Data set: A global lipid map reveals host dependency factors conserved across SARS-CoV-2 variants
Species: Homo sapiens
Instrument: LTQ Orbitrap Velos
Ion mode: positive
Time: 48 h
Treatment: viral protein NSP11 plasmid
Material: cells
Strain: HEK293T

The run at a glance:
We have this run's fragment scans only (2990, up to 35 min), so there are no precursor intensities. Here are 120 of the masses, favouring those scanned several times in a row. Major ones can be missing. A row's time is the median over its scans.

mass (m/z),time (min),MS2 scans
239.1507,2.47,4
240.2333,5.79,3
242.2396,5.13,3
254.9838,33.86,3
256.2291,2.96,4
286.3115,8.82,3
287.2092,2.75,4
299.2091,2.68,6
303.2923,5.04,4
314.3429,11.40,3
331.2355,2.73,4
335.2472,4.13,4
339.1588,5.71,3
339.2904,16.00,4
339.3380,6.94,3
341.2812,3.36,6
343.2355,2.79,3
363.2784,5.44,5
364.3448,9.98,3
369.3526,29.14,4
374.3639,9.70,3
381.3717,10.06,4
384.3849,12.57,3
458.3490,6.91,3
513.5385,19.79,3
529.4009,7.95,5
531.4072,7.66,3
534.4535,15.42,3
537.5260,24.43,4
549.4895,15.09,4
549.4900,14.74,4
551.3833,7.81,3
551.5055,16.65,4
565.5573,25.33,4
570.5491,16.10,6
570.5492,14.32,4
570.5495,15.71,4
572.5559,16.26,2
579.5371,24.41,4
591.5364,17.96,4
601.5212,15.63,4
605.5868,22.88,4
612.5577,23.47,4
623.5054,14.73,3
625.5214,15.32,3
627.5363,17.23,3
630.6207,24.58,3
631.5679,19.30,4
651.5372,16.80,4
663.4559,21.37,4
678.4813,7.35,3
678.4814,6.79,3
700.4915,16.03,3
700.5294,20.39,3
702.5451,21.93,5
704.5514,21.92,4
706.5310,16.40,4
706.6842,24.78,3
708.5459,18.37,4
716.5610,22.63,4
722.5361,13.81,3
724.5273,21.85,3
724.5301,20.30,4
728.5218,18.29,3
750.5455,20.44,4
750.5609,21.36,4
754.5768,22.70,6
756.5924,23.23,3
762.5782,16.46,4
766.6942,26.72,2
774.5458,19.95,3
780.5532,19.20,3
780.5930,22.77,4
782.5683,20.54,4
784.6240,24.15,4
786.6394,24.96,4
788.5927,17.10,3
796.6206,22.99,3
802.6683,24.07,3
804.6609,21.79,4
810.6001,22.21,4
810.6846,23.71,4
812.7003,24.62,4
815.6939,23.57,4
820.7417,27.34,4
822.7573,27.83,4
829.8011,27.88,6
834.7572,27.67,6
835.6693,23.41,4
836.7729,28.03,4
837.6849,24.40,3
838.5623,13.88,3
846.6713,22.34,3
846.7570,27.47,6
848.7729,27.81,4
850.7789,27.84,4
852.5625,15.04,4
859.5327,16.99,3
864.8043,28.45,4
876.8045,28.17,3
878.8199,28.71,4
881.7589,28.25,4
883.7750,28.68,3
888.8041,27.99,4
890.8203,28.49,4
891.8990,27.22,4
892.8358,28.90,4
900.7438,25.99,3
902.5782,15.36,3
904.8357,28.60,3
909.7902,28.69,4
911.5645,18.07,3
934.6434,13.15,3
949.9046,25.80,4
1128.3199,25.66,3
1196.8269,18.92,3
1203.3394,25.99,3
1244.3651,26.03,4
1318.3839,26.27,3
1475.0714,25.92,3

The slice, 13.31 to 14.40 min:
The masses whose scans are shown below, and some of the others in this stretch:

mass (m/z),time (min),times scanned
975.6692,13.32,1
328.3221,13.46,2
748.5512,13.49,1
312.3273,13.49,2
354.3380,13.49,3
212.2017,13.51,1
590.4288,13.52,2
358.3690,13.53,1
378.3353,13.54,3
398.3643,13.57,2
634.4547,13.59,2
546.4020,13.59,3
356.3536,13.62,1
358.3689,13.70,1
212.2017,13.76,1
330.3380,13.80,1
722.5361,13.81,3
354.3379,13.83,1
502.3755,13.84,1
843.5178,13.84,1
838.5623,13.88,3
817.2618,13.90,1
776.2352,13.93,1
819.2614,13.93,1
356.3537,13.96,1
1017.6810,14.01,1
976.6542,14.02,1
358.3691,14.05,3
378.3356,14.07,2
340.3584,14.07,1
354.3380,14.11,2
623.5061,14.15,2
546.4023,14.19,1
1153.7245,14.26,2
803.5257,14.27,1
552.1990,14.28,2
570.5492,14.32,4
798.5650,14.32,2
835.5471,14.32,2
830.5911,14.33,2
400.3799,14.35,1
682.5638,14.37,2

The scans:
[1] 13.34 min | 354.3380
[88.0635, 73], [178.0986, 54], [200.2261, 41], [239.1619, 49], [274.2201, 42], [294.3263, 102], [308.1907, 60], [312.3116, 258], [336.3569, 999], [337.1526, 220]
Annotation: Tentative composition C22H44NO2+. Some main peaks are unassigned, so the spectrum may be mixed.

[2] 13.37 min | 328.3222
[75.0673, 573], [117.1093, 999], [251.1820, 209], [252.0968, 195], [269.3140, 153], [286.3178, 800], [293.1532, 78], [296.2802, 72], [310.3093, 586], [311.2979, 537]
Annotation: Composition C20H42NO2+; not identified further. Some main peaks are unassigned, so the spectrum may be mixed.

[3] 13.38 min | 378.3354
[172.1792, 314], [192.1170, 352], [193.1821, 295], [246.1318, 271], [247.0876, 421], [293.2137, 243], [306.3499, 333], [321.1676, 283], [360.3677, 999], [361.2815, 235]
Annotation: Composition C22H45NNaO2+; not identified further. This ion alone may not settle the call. Some main peaks are unassigned, so the spectrum may be mixed.

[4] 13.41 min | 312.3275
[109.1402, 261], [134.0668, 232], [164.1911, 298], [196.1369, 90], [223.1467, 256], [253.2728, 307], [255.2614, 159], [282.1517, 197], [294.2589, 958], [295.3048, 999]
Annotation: Tentative composition C20H42NO+. This scan alone may not settle the call. Some main peaks are unassigned, so the spectrum may be mixed.

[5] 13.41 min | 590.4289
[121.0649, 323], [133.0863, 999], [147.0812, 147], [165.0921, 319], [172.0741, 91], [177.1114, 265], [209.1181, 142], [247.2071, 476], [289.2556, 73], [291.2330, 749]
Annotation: [M+NH4]+ of C31H56O9; a weak lead is CCCCCCCCCc1ccc(OCCOCCOCCOCCOCCOCCOCCOCCO)cc1 or something close to it.
Chance of each structure for C31H56O9 [M+NH4]+: 0.33 CCCCCCCCCc1ccc(OCCOCCOCCOCCOCCOCCOCCOCCO)cc1 | 0.04 CCC(C)CCC(CC)c1ccc(OCCOCCOCCOCCOCCOCCOCCOCCO)cc1 | 0.04 CCCCCCC(C)(C)c1ccc(OCCOCCOCCOCCOCCOCCOCCOCCO)cc1 | 0.03 CCCCC(CCCC)c1ccc(OCCOCCOCCOCCOCCOCCOCCOCCO)cc1 | 0.56 other
Peak assignments: m/z 291.2330 C19H31O2+ | m/z 247.2071 C17H27O+ | m/z 209.1181 C12H17O3+ | m/z 165.0921 C10H13O2+ | m/z 147.0812 C10H11O+ | m/z 121.0649 C8H9O+

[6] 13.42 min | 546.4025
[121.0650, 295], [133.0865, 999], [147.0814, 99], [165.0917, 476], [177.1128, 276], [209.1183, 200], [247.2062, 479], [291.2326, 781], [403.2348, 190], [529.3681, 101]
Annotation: [M+NH4]+ of C29H52O8; a weak lead is CCCCCCCCCc1ccc(OCCOCCOCCOCCOCCOCCOCCO)cc1 or something close to it.
Chance of each structure for C29H52O8 [M+NH4]+: 0.21 CCCCCCCCCc1ccc(OCCOCCOCCOCCOCCOCCOCCO)cc1 | 0.17 CCCCCCC(C)(C)c1ccc(OCCOCCOCCOCCOCCOCCOCCO)cc1 | 0.62 other
Peak assignments: m/z 403.2348 C20H35O8+ loss of C9H21N | m/z 291.2326 C19H31O2+ | m/z 247.2062 C17H27O+ | m/z 209.1183 C12H17O3+ | m/z 165.0917 C10H13O2+ | m/z 147.0814 C10H11O+ | m/z 121.0650 C8H9O+

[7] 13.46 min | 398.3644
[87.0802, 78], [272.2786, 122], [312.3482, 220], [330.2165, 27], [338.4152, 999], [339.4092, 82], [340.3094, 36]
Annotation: Tentative composition C24H48NO3+. This scan alone may not settle the call. Some main peaks are unassigned, so the spectrum may be mixed.

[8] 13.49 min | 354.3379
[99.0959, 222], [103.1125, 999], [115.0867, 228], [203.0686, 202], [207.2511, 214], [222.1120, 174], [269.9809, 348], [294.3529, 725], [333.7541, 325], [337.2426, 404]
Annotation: Tentative composition C22H44NO2+. Some main peaks are unassigned, so the spectrum may be mixed.

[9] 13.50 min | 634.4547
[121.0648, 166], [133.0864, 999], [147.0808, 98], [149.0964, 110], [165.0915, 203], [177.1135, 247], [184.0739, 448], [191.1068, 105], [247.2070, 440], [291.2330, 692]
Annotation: Small ions: 149.0964 C10H13O+, 133.0864 C6H13O3+, 121.0648 C8H9O+. Commonly read as 133.0864 (polyethylene glycol unit), though other structures fit. No formula scored well. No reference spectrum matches.

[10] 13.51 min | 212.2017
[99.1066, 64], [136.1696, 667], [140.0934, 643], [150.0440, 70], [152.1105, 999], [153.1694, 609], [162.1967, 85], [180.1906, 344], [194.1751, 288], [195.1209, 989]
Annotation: Tentative composition C13H26NO+. This scan alone may not settle the call. Some main peaks are unassigned, so the spectrum may be mixed.

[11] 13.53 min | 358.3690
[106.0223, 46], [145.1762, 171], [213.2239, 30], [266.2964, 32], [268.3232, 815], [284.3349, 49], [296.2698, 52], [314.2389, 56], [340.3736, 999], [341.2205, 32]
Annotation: Tentative composition C22H48NO2+. Some main peaks are unassigned, so the spectrum may be mixed.

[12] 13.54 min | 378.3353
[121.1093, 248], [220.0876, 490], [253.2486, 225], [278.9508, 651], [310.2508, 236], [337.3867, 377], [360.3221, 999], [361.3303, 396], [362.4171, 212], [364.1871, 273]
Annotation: Composition C22H45NNaO2+; not identified further. This ion alone may not settle the call. Some main peaks are unassigned, so the spectrum may be mixed.

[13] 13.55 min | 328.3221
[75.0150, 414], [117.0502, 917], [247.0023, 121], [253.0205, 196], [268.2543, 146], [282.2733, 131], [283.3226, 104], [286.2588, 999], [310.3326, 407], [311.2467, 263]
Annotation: Tentative composition C20H42NO2+. Some main peaks are unassigned, so the spectrum may be mixed.

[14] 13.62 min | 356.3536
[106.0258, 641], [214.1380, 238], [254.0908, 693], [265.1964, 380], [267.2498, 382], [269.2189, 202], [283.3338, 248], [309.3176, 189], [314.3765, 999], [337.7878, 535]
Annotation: Tentative composition C22H46NO2+. Some main peaks are unassigned, so the spectrum may be mixed.

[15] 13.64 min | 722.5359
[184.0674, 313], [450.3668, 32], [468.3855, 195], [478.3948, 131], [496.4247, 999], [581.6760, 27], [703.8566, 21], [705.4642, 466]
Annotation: Tentative composition C38H77NO9P+. This scan alone may not settle the call.

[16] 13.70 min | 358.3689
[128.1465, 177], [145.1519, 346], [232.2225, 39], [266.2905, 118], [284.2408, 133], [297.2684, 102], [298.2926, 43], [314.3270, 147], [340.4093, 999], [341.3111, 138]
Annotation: Tentative composition C22H48NO2+. Some main peaks are unassigned, so the spectrum may be mixed.

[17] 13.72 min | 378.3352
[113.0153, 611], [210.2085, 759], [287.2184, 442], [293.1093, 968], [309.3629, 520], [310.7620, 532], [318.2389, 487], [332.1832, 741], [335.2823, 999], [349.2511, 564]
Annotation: Tentative composition C22H45NNaO2+. This ion alone may not settle the call. Some main peaks are unassigned, so the spectrum may be mixed.

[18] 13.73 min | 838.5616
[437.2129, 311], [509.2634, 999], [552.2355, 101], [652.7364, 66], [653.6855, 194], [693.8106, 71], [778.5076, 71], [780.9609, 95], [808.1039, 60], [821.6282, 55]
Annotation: Tentative composition C46H81NO10P+.

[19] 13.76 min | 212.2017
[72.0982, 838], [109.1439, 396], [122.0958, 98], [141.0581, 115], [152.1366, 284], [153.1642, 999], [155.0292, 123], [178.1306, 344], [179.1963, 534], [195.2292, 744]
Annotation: Tentative composition C13H26NO+. Some main peaks are unassigned, so the spectrum may be mixed.

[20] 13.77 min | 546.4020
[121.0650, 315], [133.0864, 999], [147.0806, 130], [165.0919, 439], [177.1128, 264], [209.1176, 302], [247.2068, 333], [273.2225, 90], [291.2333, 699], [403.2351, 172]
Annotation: [M+NH4]+ of C29H52O8; a weak lead is CCCCCCCCCc1ccc(OCCOCCOCCOCCOCCOCCOCCO)cc1 or something close to it.
Chance of each structure for C29H52O8 [M+NH4]+: 0.21 CCCCCCCCCc1ccc(OCCOCCOCCOCCOCCOCCOCCO)cc1 | 0.17 CCCCCCC(C)(C)c1ccc(OCCOCCOCCOCCOCCOCCOCCO)cc1 | 0.62 other
Peak assignments: m/z 403.2351 C20H35O8+ loss of C9H21N | m/z 291.2333 C19H31O2+ | m/z 273.2225 C19H29O+ | m/z 247.2068 C17H27O+ | m/z 209.1176 C12H17O3+ | m/z 165.0919 C10H13O2+ | m/z 147.0806 C10H11O+ | m/z 121.0650 C8H9O+

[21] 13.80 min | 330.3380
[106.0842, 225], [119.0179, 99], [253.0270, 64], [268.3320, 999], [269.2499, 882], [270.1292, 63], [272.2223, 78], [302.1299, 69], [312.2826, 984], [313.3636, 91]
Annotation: Tentative composition C20H44NO2+. This scan alone may not settle the call. Some main peaks are unassigned, so the spectrum may be mixed.

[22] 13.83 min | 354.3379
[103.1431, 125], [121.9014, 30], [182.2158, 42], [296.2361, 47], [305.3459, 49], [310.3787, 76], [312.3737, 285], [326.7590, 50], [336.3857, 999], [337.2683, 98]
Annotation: Tentative composition C22H44NO2+. This scan alone may not settle the call. Some main peaks are unassigned, so the spectrum may be mixed.

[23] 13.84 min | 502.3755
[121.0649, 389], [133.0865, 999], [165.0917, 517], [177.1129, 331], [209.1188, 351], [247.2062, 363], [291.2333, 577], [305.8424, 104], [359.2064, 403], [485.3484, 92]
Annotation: [M+NH4]+ of C27H48O7; a weak lead is CCCCCCCCCc1ccc(OCCOCCOCCOCCOCCOCCO)cc1 or something close to it.
Chance of each structure for C27H48O7 [M+NH4]+: 0.37 CCCCCCCCCc1ccc(OCCOCCOCCOCCOCCOCCO)cc1 | 0.29 CCCCCCC(C)(C)c1ccc(OCCOCCOCCOCCOCCOCCO)cc1 | 0.04 CCC(C)CCC(CC)c1ccc(OCCOCCOCCOCCOCCOCCO)cc1 | 0.30 other
Peak assignments: m/z 485.3484 C27H49O7+ loss of NH3 | m/z 247.2062 C17H27O+ | m/z 209.1188 C12H17O3+ | m/z 165.0917 C10H13O2+ | m/z 121.0649 C8H9O+

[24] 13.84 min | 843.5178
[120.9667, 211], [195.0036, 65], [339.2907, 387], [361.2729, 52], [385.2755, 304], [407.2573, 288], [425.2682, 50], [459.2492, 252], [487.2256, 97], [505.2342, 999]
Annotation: Tentative composition C46H77NaO10P+.
Peak assignments: m/z 505.2342 C25H39NaO7P+ | m/z 487.2256 C27H36O6P+ | m/z 459.2492 C21H41NaO7P+ | m/z 385.2755 C25H37O3+ | m/z 361.2729 C21H38NaO3+ | m/z 339.2907 C21H39O3+ | m/z 195.0036 C3H9NaO6P+

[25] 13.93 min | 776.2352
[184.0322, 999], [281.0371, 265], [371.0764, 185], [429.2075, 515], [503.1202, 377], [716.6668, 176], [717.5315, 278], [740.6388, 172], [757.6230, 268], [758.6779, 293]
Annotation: Likely siloxane background ion. This scan alone may not settle the call.

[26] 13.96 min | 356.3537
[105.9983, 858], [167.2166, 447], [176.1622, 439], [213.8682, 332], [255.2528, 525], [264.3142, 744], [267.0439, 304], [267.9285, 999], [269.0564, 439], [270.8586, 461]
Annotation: Tentative composition C22H46NO2+. Some main peaks are unassigned, so the spectrum may be mixed.

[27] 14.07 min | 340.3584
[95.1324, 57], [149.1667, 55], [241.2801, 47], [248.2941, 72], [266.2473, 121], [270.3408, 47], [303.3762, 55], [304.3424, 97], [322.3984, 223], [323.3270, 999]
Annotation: Tentative composition C22H46NO+. This scan alone may not settle the call.

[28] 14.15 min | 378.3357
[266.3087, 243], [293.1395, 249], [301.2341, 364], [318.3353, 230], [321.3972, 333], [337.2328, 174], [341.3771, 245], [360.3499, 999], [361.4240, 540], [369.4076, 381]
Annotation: Composition C22H45NNaO2+; not identified further. This ion alone may not settle the call. Some main peaks are unassigned, so the spectrum may be mixed.

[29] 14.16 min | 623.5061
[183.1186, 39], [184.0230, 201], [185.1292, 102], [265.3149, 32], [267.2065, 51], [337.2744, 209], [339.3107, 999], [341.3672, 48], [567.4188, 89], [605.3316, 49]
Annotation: Composition C41H67O4+; not identified further. This scan alone may not settle the call. Some main peaks are unassigned, so the spectrum may be mixed.

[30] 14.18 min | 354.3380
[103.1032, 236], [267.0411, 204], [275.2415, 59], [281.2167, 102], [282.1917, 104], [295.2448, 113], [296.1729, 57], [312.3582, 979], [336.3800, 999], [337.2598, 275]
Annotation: Tentative composition C22H44NO2+. This scan alone may not settle the call. Some main peaks are unassigned, so the spectrum may be mixed.

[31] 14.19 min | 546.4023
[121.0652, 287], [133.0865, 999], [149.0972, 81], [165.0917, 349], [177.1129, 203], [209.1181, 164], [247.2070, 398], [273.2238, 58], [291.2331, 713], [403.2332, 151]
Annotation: [M+NH4]+ of C29H52O8; a weak lead is CCCCCCCCCc1ccc(OCCOCCOCCOCCOCCOCCOCCO)cc1 or something close to it.
Chance of each structure for C29H52O8 [M+NH4]+: 0.21 CCCCCCCCCc1ccc(OCCOCCOCCOCCOCCOCCOCCO)cc1 | 0.17 CCCCCCC(C)(C)c1ccc(OCCOCCOCCOCCOCCOCCOCCO)cc1 | 0.62 other
Peak assignments: m/z 403.2332 C20H35O8+ loss of C9H21N | m/z 291.2331 C19H31O2+ | m/z 247.2070 C17H27O+ | m/z 209.1181 C12H17O3+ | m/z 165.0917 C10H13O2+ | m/z 149.0972 C10H13O+ | m/z 121.0652 C8H9O+

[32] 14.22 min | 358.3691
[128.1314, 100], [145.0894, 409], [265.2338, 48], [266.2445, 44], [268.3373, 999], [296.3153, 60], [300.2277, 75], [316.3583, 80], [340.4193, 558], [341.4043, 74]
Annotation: Tentative composition C22H48NO2+. Some main peaks are unassigned, so the spectrum may be mixed.

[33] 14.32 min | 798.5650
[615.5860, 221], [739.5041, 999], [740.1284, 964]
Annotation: Tentative composition C42H82NNaO9P+. This scan alone may not settle the call. Some main peaks are unassigned, so the spectrum may be mixed.

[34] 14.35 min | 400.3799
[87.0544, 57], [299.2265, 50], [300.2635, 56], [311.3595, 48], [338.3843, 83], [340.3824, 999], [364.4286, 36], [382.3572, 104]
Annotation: Tentative composition C24H50NO3+. Some main peaks are unassigned, so the spectrum may be mixed.

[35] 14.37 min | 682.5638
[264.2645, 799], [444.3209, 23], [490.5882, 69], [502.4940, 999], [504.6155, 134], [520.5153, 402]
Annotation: Composition C40H76NO7+; not identified further. This scan alone may not settle the call.

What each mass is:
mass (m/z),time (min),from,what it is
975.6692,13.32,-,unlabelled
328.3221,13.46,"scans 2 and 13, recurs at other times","probably C20H42NO2+ (the spectrum may be mixed) (perhaps background, or a peak's tail)"
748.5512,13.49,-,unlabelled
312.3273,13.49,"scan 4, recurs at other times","tentatively C20H42NO+ (the spectrum may be mixed) (perhaps background, or a peak's tail)"
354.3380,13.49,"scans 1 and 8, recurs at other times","tentatively C22H44NO2+ (the spectrum may be mixed) (perhaps background, or a peak's tail)"
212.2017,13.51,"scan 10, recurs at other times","tentatively C13H26NO+ (the spectrum may be mixed) (perhaps background, or a peak's tail)"
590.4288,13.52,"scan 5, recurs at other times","tentatively CCCCCCCCCc1ccc(OCCOCCOCCOCCOCCOCCOCCOCCO)cc1 or an isomer, C31H56O9 [M+NH4]+, usually a lab contaminant (perhaps background, or a peak's tail)"
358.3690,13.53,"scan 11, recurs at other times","tentatively C22H48NO2+ (the spectrum may be mixed) (perhaps background, or a peak's tail)"
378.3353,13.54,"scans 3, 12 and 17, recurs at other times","probably C22H45NNaO2+ (the spectrum may be mixed) (perhaps background, or a peak's tail)"
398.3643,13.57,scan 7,tentatively C24H48NO3+ (the spectrum may be mixed)
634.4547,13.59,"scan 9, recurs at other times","unlabelled (perhaps background, or a peak's tail)"
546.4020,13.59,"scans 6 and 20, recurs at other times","tentatively CCCCCCCCCc1ccc(OCCOCCOCCOCCOCCOCCOCCO)cc1 or an isomer, C29H52O8 [M+NH4]+, usually a lab contaminant (perhaps background, or a peak's tail)"
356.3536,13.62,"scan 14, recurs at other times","tentatively C22H46NO2+ (the spectrum may be mixed) (perhaps background, or a peak's tail)"
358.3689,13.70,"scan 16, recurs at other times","tentatively C22H48NO2+ (the spectrum may be mixed) (perhaps background, or a peak's tail)"
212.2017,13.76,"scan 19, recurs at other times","tentatively C13H26NO+ (the spectrum may be mixed) (perhaps background, or a peak's tail)"
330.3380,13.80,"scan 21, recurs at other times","tentatively C20H44NO2+ (the spectrum may be mixed) (perhaps background, or a peak's tail)"
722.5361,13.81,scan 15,tentatively C38H77NO9P+
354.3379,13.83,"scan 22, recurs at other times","tentatively C22H44NO2+ (the spectrum may be mixed) (perhaps background, or a peak's tail)"
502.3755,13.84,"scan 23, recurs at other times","tentatively CCCCCCCCCc1ccc(OCCOCCOCCOCCOCCOCCO)cc1 or an isomer, C27H48O7 [M+NH4]+, usually a lab contaminant (perhaps background, or a peak's tail)"
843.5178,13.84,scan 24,tentatively C46H77NaO10P+
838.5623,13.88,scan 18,tentatively C46H81NO10P+
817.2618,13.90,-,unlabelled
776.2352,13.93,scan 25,probably a siloxane background ion
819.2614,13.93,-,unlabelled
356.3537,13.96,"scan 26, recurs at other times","tentatively C22H46NO2+ (the spectrum may be mixed) (perhaps background, or a peak's tail)"
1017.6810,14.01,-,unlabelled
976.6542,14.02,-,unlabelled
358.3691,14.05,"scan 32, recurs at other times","tentatively C22H48NO2+ (the spectrum may be mixed) (perhaps background, or a peak's tail)"
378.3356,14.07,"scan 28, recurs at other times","probably C22H45NNaO2+ (the spectrum may be mixed) (perhaps background, or a peak's tail)"
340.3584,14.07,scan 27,tentatively C22H46NO+
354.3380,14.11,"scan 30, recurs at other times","tentatively C22H44NO2+ (the spectrum may be mixed) (perhaps background, or a peak's tail)"
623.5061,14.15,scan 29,probably C41H67O4+ (the spectrum may be mixed)
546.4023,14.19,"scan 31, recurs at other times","tentatively CCCCCCCCCc1ccc(OCCOCCOCCOCCOCCOCCOCCO)cc1 or an isomer, C29H52O8 [M+NH4]+, usually a lab contaminant (perhaps background, or a peak's tail)"
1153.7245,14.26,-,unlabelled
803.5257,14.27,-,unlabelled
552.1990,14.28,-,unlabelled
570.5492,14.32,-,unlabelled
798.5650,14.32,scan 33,tentatively C42H82NNaO9P+ (the spectrum may be mixed)
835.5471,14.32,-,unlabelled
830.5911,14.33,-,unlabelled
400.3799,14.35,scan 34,tentatively C24H50NO3+ (the spectrum may be mixed)
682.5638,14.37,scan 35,probably C40H76NO7+